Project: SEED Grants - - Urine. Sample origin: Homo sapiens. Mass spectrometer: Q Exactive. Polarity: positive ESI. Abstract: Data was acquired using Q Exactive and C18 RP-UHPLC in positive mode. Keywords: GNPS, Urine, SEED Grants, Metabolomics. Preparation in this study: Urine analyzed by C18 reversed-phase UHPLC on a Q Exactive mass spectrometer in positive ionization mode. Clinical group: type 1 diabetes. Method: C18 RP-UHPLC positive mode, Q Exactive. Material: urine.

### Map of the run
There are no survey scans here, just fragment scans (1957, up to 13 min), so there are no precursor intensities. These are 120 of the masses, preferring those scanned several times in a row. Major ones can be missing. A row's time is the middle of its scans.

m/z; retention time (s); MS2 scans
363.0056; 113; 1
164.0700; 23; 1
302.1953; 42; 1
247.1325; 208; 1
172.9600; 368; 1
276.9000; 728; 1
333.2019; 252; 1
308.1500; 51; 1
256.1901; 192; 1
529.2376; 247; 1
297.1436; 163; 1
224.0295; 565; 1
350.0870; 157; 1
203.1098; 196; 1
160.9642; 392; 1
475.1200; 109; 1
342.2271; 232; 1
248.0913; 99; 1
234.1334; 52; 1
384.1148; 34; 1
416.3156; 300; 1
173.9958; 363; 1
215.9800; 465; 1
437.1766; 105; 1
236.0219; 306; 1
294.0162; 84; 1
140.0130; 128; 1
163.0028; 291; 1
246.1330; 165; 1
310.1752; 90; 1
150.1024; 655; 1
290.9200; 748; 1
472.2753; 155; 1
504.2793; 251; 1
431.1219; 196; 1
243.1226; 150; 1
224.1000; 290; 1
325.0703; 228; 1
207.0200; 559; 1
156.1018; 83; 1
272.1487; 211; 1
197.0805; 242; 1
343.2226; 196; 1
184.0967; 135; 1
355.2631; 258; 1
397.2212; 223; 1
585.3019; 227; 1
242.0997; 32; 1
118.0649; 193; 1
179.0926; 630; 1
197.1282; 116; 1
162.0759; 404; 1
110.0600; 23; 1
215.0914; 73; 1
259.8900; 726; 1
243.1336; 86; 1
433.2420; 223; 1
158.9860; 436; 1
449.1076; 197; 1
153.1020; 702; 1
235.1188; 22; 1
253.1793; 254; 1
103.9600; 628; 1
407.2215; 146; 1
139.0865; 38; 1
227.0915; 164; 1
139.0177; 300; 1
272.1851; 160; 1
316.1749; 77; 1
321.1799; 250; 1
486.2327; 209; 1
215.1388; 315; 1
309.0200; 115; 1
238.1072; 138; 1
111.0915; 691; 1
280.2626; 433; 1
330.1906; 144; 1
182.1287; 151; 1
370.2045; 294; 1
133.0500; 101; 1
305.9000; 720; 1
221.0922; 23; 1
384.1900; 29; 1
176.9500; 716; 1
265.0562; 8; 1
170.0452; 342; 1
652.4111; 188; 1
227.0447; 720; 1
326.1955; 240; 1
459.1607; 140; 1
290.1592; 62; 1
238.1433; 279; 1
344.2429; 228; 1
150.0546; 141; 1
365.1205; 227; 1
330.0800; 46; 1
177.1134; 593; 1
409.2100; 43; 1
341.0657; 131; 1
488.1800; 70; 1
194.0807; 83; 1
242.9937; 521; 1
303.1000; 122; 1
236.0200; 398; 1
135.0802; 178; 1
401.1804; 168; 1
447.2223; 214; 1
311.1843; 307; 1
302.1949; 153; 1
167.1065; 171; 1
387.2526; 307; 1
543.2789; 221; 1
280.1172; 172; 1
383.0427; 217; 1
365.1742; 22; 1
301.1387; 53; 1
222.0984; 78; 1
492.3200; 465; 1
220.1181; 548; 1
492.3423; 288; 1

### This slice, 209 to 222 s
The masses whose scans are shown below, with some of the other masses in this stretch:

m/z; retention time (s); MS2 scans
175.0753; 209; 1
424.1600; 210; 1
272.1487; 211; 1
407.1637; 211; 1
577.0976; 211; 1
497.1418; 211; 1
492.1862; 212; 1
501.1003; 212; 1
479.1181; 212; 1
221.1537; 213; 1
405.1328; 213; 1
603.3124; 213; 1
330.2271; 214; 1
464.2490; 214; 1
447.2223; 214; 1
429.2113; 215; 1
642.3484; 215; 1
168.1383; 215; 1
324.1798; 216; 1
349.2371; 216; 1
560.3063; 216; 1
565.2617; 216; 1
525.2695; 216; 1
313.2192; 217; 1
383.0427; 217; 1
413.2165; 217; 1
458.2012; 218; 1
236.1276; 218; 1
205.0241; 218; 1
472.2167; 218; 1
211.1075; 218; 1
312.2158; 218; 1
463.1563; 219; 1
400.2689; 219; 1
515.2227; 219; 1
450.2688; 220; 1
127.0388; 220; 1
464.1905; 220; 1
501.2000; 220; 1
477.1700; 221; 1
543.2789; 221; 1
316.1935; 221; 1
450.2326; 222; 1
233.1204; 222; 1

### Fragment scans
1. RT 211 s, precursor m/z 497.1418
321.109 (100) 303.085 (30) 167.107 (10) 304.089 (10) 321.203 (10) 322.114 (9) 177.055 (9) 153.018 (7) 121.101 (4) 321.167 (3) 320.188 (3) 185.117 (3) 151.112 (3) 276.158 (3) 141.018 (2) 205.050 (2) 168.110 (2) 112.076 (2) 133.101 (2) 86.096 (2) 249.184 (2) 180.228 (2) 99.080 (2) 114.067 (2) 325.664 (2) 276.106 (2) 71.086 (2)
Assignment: Best ion formula, uncertain: C24H26NaO10+.
Peaks:
  153.018: C7H5O4+
  167.107: C10H15O2+
  177.055: C10H9O3+
  321.109: C18H18NaO4+

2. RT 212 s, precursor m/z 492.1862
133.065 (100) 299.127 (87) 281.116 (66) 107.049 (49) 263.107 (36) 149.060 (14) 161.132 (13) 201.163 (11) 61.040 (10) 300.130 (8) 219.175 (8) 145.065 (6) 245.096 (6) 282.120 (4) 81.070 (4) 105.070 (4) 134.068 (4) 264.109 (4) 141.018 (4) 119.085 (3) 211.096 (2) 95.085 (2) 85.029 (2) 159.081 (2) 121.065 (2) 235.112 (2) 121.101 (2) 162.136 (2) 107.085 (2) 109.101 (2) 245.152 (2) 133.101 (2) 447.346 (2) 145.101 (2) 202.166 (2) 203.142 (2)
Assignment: Tentatively Enterolactone 3''-glucuronide, O=C1OCC(Cc2cccc(OC3OC(C(=O)O)C(O)C(O)C3O)c2)C1Cc1cccc(O)c1 or a related isomer (C24H26O10, [M+NH4]+). Class: Lignan glycosides.
Candidates for C24H26O10 [M+NH4]+, with the chance of each:
  Enterolactone 3''-glucuronide, O=C1OCC(Cc2cccc(OC3OC(C(=O)O)C(O)C(O)C3O)c2)C1Cc1cccc(O)c1 (0.08)
  Enterolactone 3'-glucuronide, O=C1OCC(Cc2cccc(O)c2)C1Cc1cccc(OC2OC(C(=O)O)C(O)C(O)C2O)c1 (0.07)
  none of these (0.85)
Peaks:
  81.070: C6H9+
  105.070: C8H9+
  107.049: C7H7O+
  133.065: C9H9O+
  145.065: C10H9O+
  149.060: C9H9O2+
  161.132: C12H17+
  201.163: C15H21+
  219.175: C15H23O+
  245.096: C18H13O+
  263.107: C18H15O2+
  281.116: C18H17O3+
  299.127: C18H19O4+

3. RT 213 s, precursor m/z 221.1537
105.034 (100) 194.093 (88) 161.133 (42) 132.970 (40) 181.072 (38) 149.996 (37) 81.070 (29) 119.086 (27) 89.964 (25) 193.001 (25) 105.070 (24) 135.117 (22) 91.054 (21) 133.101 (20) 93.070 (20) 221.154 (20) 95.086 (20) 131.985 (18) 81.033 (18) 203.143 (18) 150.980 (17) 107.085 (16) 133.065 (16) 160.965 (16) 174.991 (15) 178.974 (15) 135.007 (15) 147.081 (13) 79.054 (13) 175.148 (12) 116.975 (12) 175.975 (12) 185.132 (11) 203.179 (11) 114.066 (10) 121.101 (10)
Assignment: Best ion formula, uncertain: C14H21O2+.
Peaks:
  79.054: C6H7+
  81.033: C5H5O+
  81.070: C6H9+
  91.054: C7H7+
  93.070: C7H9+
  95.086: C7H11+
  105.034: C7H5O+
  105.070: C8H9+
  107.085: C8H11+
  119.086: C9H11+
  121.101: C9H13+
  133.065: C9H9O+
  133.101: C10H13+
  135.117: C10H15+
  147.081: C10H11O+
  161.133: C12H17+
  175.148: C13H19+
  185.132: C14H17+
  203.143: C14H19O+
  221.154: precursor

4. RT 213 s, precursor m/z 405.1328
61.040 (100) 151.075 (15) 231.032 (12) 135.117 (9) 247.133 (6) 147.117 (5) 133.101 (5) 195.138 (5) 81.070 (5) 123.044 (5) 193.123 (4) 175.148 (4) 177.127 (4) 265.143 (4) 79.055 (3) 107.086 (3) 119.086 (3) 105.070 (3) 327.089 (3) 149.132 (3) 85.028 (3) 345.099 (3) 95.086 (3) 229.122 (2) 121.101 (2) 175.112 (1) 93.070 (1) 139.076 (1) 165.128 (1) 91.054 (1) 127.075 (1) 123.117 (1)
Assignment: Small ions: 147.117 C11H15+, 135.117 C10H15+, 133.101 C10H13+. Ranked ion formulas (unconfirmed): C16H25N2O8S+ 0.28. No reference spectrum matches.

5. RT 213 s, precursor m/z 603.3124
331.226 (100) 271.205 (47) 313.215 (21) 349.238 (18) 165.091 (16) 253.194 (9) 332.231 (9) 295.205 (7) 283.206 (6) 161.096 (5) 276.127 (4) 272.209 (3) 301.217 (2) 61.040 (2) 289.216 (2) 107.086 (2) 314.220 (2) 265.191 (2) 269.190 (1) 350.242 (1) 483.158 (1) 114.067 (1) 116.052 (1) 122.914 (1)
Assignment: Ranked ion formulas (unconfirmed): C28H47N2O12+ 0.39. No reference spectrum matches.

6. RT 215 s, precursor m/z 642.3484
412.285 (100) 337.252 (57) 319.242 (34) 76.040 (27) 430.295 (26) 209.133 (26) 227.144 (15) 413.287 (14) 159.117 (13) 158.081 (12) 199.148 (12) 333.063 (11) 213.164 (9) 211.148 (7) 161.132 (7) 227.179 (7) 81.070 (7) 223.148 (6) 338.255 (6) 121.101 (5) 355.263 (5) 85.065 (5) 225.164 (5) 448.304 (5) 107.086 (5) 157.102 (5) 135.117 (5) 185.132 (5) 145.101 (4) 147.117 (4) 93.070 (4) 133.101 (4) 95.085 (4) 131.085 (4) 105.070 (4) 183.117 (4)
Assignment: Tentatively CC(CCC(=O)NCC(=O)O)C1CCC2C3C(O)CC4CC(OC5OC(C(=O)O)C(O)C(O)C5O)CCC4(C)C3CC(O)C12C or a related isomer (C32H51NO12, [M+H]+). Class: Steroids and steroid derivatives.
Candidates for C32H51NO12 [M+H]+, with the chance of each:
  CC(CCC(=O)NCC(=O)O)C1CCC2C3C(O)CC4CC(OC5OC(C(=O)O)C(O)C(O)C5O)CCC4(C)C3CC(O)C12C (0.19)
  CC(CCC(=O)NCC(=O)O)C1CCC2C3CCC4CC(OC5OC(C(=O)O)C(O)C(O)C5O)CC(O)C4(C)C3CC(O)C12C (0.04)
  CC(CCC(=O)NCC(=O)O)C1CCC2C3C(O)CC4CC(O)CCC4(C)C3CC(OC3OC(C(=O)O)C(O)C(O)C3O)C12C (in silico) (0.03)
  none of these (0.74)
Peaks:
  76.040: C2H6NO2+
  81.070: C6H9+
  85.065: C5H9O+
  93.070: C7H9+
  95.085: C7H11+
  105.070: C8H9+
  107.086: C8H11+
  121.101: C9H13+
  131.085: C10H11+
  133.101: C10H13+
  135.117: C10H15+
  145.101: C11H13+
  147.117: C11H15+
  157.102: C12H13+
  158.081: C7H12NO3+
  159.117: C12H15+
  161.132: C12H17+
  183.117: C14H15+
  185.132: C14H17+
  199.148: C15H19+
  209.133: C16H17+
  211.148: C16H19+
  213.164: C16H21+
  223.148: C17H19+
  225.164: C17H21+
  227.144: C16H19O+
  227.179: C17H23+
  319.242: C24H31+
  333.063: C19H11NO5+•
  337.252: C24H33O+
  355.263: C24H35O2+
  412.285: C26H38NO3+
  430.295: C26H40NO4+
  448.304: C26H42NO5+

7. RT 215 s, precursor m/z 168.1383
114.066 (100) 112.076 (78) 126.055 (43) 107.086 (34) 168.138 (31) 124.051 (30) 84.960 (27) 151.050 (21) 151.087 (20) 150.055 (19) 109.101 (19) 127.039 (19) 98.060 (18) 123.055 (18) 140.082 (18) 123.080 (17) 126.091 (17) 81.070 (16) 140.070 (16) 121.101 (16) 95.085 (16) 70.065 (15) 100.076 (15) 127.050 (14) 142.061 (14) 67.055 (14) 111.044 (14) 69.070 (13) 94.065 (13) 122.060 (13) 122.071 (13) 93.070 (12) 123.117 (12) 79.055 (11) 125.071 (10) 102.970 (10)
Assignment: Best ion formula, uncertain: C10H18NO+.

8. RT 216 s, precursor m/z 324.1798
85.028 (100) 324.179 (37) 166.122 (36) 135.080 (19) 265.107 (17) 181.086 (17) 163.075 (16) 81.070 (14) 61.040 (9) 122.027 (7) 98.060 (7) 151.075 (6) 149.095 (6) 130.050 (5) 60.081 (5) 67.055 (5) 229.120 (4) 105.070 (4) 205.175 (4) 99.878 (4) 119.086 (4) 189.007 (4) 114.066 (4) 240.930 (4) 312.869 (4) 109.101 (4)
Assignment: Ion C17H26NO5+, likely [M+H]+ of C17H25NO5; structure open. Class: Fatty Acyls.
Peaks:
  60.081: C3H10N+
  67.055: C5H7+
  81.070: C6H9+
  85.028: C4H5O2+
  98.060: C5H8NO+
  105.070: C8H9+
  119.086: C9H11+
  130.050: C5H8NO3+
  135.080: C9H11O+
  149.095: C10H13O+
  151.075: C9H11O2+
  163.075: C10H11O2+
  166.122: C10H16NO+
  181.086: C10H13O3+
  265.107: C14H17O5+
  324.179: precursor

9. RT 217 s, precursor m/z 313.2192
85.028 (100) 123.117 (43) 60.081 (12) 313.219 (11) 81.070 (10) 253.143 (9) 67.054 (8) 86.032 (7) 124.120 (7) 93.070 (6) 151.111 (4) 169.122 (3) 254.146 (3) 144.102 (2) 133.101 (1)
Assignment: A weak lead: CAR 10:2, C17H29NO4, [M+H]+. What was isolated is the M+1 isotope of that ion.

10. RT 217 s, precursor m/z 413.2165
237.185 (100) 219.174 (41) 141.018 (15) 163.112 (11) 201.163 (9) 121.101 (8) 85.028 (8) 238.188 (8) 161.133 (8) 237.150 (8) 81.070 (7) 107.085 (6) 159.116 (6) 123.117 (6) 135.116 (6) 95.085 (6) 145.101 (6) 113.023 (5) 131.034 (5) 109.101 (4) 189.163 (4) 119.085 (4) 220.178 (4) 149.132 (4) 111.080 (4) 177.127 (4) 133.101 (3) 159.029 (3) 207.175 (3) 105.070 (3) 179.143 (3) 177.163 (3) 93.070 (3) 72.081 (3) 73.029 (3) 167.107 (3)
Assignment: Ion C21H33O8+, likely [M+H]+ of C21H32O8; structure open.
Peaks:
  81.070: C6H9+
  85.028: C4H5O2+
  95.085: C7H11+
  107.085: C8H11+
  109.101: C8H13+
  113.023: C5H5O3+
  119.085: C9H11+
  121.101: C9H13+
  123.117: C9H15+
  131.034: C5H7O4+
  135.116: C10H15+
  141.018: C6H5O4+
  145.101: C11H13+
  159.116: C12H15+
  161.133: C12H17+
  163.112: C11H15O+
  189.163: C14H21+
  201.163: C15H21+
  219.174: C15H23O+
  237.185: C15H25O2+

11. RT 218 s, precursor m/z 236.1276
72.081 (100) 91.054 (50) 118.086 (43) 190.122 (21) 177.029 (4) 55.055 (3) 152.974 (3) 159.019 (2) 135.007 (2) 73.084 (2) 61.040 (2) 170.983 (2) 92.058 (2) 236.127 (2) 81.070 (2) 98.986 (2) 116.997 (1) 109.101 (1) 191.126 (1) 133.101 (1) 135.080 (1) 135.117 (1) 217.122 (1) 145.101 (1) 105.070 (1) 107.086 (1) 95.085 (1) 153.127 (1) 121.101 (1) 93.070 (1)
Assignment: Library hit: CC(C)C(NC(=O)Cc1ccccc1)C(=O)O; C13H17NO3; [M+H]+.
Peaks:
  55.055: C4H7+
  72.081: C4H10N+ valine immonium
  91.054: C7H7+ benzyl/tropylium
  118.086: C5H12NO2+ (piece *NC(C(=O)O)C(C)C)
  190.122: C12H16NO+
  236.127: precursor

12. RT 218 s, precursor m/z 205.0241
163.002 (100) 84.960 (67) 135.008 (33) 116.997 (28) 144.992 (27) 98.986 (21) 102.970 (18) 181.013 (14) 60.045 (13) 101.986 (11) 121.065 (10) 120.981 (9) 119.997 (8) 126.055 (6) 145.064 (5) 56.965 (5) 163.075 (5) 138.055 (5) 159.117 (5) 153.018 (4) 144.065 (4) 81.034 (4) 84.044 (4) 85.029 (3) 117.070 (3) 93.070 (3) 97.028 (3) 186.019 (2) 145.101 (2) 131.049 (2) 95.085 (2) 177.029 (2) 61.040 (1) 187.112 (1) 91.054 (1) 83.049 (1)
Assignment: Likely calcium adduct ion: CaC3H9N4O4+.

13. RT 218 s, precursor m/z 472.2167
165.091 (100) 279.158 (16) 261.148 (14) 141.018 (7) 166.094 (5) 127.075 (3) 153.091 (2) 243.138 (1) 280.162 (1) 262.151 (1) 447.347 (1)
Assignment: [M+NH4]+ of C22H30O10; probably alpha-CEHC glucuronide, Cc1c(C)c2c(c(C)c1OC1OC(C(=O)O)C(O)C(O)C1O)CCC(C)(CCC(=O)O)O2 or a near isomer. Class: Organooxygen compounds.
Candidates for C22H30O10 [M+NH4]+, with the chance of each:
  alpha-CEHC glucuronide, Cc1c(C)c2c(c(C)c1OC1OC(C(=O)O)C(O)C(O)C1O)CCC(C)(CCC(=O)O)O2 (0.36)
  none of these (0.64)
Peaks:
  141.018: C6H5O4+
  165.091: C10H13O2+
  261.148: C16H21O3+
  279.158: C16H23O4+

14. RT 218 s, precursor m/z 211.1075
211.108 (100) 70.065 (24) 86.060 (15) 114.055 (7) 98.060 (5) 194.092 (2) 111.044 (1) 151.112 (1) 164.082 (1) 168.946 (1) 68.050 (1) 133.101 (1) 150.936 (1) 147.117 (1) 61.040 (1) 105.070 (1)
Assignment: Tentatively Cyclic-Pro-hyp, O=C1C2CC(O)CN2C(=O)C2CCCN12 or a related isomer (C10H14N2O3, [M+H]+). Class: Carboxylic acids and derivatives.
Peaks:
  70.065: C4H8N+
  86.060: C4H8NO+
  98.060: C5H8NO+
  111.044: C6H7O2+
  114.055: C5H8NO2+
  211.108: precursor

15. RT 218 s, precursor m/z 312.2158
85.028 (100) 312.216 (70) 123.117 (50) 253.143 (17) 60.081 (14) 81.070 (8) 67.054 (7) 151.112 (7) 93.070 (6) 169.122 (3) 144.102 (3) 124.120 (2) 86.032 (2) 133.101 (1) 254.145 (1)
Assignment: Fragments are those of a acylcarnitine. Mass fits CAR 10:2, C17H29NO4, as [M+H]+.
Peaks:
  60.081: C3H10N+
  67.054: C5H7+
  81.070: C6H9+
  85.028: C4H5O2+
  93.070: C7H9+
  123.117: C9H15+
  151.112: C10H15O+
  253.143: C14H21O4+
  312.216: precursor

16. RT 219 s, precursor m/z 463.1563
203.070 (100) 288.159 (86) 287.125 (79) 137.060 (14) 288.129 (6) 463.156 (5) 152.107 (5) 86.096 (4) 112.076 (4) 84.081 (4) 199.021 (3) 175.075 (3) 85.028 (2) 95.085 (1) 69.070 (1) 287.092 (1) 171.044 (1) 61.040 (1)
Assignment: Ion C21H28NaO10+, likely [M+Na]+ of C21H28O10; structure open. Class: Organooxygen compounds. This ion alone may not settle the call.
Peaks:
  137.060: C8H9O2+
  203.070: C12H11O3+
  287.125: C15H20NaO4+
  463.156: precursor

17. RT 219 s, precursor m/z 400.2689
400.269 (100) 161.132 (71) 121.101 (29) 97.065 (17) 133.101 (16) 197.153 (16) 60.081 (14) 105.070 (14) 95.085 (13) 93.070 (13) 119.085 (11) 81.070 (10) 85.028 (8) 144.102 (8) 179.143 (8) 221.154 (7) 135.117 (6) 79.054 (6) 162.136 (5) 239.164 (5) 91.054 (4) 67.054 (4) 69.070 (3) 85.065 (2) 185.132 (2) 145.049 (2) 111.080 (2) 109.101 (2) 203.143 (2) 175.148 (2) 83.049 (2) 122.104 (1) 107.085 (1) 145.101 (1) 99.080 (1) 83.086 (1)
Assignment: A weak lead: CAR 14:2;O2, C21H37NO6, [M+H]+.
Peaks:
  60.081: C3H10N+
  67.054: C5H7+
  69.070: C5H9+
  79.054: C6H7+
  81.070: C6H9+
  85.028: C4H5O2+
  91.054: C7H7+
  93.070: C7H9+
  95.085: C7H11+
  97.065: C6H9O+
  105.070: C8H9+
  119.085: C9H11+
  121.101: C9H13+
  133.101: C10H13+
  135.117: C10H15+
  144.102: C7H14NO2+
  161.132: C12H17+
  179.143: C12H19O+
  197.153: C12H21O2+
  221.154: C14H21O2+
  239.164: C14H23O3+
  400.269: precursor

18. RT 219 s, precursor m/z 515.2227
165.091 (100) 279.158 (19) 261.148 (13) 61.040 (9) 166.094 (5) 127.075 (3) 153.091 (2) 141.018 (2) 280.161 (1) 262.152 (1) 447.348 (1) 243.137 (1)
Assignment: Ranked ion formulas (unconfirmed): C23H35N2O11+ 0.51. Assuming C23H35N2O11+: assigned product ions: 279.158 C16H23O4+, 261.148 C16H21O3+, 165.091 C10H13O2+. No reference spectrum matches.

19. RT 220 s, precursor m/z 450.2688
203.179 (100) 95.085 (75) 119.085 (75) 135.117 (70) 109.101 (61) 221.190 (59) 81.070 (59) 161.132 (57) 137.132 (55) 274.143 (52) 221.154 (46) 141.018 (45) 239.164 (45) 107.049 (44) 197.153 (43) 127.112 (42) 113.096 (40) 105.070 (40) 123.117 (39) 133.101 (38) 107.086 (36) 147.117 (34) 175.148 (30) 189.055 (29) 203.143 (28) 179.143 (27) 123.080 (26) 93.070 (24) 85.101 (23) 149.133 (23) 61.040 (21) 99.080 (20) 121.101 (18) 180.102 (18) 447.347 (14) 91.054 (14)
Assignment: Ion C21H40NO9+, likely [M+NH4]+ of C21H36O9; structure open.
Peaks:
  81.070: C6H9+
  85.101: C6H13+
  91.054: C7H7+
  93.070: C7H9+
  95.085: C7H11+
  99.080: C6H11O+
  105.070: C8H9+
  107.049: C7H7O+
  107.086: C8H11+
  109.101: C8H13+
  113.096: C7H13O+
  119.085: C9H11+
  121.101: C9H13+
  123.080: C8H11O+
  123.117: C9H15+
  127.112: C8H15O+
  133.101: C10H13+
  135.117: C10H15+
  137.132: C10H17+
  141.018: C6H5O4+
  147.117: C11H15+
  149.133: C11H17+
  161.132: C12H17+
  175.148: C13H19+
  179.143: C12H19O+
  180.102: C10H14NO2+
  189.055: C11H9O3+
  197.153: C12H21O2+
  203.143: C14H19O+
  203.179: C15H23+
  221.154: C14H21O2+
  221.190: C15H25O+
  239.164: C14H23O3+

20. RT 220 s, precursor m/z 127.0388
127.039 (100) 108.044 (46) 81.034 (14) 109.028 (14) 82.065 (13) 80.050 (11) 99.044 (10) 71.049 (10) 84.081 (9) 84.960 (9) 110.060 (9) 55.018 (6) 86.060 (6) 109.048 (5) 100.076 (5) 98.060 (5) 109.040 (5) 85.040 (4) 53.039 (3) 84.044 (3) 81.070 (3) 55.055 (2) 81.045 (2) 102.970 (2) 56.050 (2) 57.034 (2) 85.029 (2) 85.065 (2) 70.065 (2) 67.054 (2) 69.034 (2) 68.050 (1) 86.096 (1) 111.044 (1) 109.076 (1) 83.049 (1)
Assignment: Mass differences fit H2O to 109.028, CO to 99.044, CH2O2 to 81.034. Small ions: 109.028 C6H5O2+, 99.044 C5H7O2+, 85.040 C3H5N2O+, 81.034 C5H5O+, 71.049 C4H7O+, 55.055 C4H7+, 55.018 C3H3O+, 53.039 C4H5+. Formula: undetermined. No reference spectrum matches.

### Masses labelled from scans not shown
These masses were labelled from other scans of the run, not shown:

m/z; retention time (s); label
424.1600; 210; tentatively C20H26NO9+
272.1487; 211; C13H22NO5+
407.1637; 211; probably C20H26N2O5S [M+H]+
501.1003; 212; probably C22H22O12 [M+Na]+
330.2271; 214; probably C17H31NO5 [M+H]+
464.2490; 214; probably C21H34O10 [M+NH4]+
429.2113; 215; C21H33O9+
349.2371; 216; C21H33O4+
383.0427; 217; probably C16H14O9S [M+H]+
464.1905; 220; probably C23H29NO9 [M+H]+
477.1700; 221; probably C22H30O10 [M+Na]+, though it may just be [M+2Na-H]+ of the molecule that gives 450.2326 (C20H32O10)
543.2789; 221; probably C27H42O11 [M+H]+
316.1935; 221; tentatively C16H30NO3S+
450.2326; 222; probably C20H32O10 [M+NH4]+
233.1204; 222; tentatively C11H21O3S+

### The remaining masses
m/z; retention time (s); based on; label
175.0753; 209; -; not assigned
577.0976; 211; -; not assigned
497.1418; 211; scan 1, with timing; probably [M+Na]+ of the molecule that gives 492.1862 (tentatively Enterolactone 3''-glucuronide or an isomer)
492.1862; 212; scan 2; tentatively Enterolactone 3''-glucuronide or an isomer, C24H26O10 [M+NH4]+
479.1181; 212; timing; probably [M+H]+ of the molecule that gives 501.1003 (C22H22O12)
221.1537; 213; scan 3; tentatively C14H21O2+
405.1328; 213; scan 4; not assigned
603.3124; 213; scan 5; not assigned
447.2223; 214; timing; probably [M+H]+ of the molecule that gives 464.2490 (C21H34O10)
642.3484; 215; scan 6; tentatively CC(CCC(=O)NCC(=O)O)C1CCC2C3C(O)CC4CC(OC5OC(C(=O)O)C(O)C(O)C5O)CCC4(C)C3CC(O)C12C or an isomer, C32H51NO12 [M+H]+
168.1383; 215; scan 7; tentatively C10H18NO+
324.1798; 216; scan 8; probably C17H25NO5 [M+H]+
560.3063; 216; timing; probably [M+NH4]+ of the molecule that gives 543.2789 (C27H42O11)
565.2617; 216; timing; probably [M+Na]+ of the molecule that gives 543.2789 (C27H42O11)
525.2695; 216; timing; probably [M+H-H2O]+ of the molecule that gives 543.2789 (C27H42O11)
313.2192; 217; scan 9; perhaps an isotope peak of C17H30NO4+
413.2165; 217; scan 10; probably C21H32O8 [M+H]+
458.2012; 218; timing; probably [M+NH4]+ of the molecule that gives 463.1563 (C21H28O10)
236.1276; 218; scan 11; putatively CC(C)C(NC(=O)Cc1ccccc1)C(=O)O, C13H17NO3 [M+H]+
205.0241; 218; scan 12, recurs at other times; probably a calcium adduct ion (perhaps background, or a peak's tail)
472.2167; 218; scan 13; likely alpha-CEHC glucuronide or an isomer, C22H30O10 [M+NH4]+
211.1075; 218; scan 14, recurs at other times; tentatively Cyclic-Pro-hyp or an isomer, C10H14N2O3 [M+H]+ (perhaps background, or a peak's tail)
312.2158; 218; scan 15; CAR 10:2, C17H29NO4 [M+H]+
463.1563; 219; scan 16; probably C21H28O10 [M+Na]+
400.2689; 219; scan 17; tentatively CAR 14:2;O2, C21H37NO6 [M+H]+
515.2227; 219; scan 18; not assigned
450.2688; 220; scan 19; probably C21H36O9 [M+NH4]+
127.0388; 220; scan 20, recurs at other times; not assigned (perhaps background, or a peak's tail)
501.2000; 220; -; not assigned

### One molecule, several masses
- At 212 s, 2 masses probably come from one molecule, tentatively Enterolactone 3''-glucuronide or an isomer (C24H26O10): 492.1862 [M+NH4]+ and 497.1418 [M+Na]+.
- At 212 s, 2 masses probably come from one molecule, C22H22O12: 501.1003 [M+Na]+ and 479.1181 [M+H]+.
- At 214 s, 2 masses probably come from one molecule, C21H34O10: 464.2490 [M+NH4]+ and 447.2223 [M+H]+.
- At 219 s, 2 masses probably come from one molecule, C21H28O10: 463.1563 [M+Na]+ and 458.2012 [M+NH4]+.
- At 221 s, 4 masses probably come from one molecule, C27H42O11: 543.2789 [M+H]+, 565.2617 [M+Na]+, 560.3063 [M+NH4]+ and 525.2695 [M+H-H2O]+.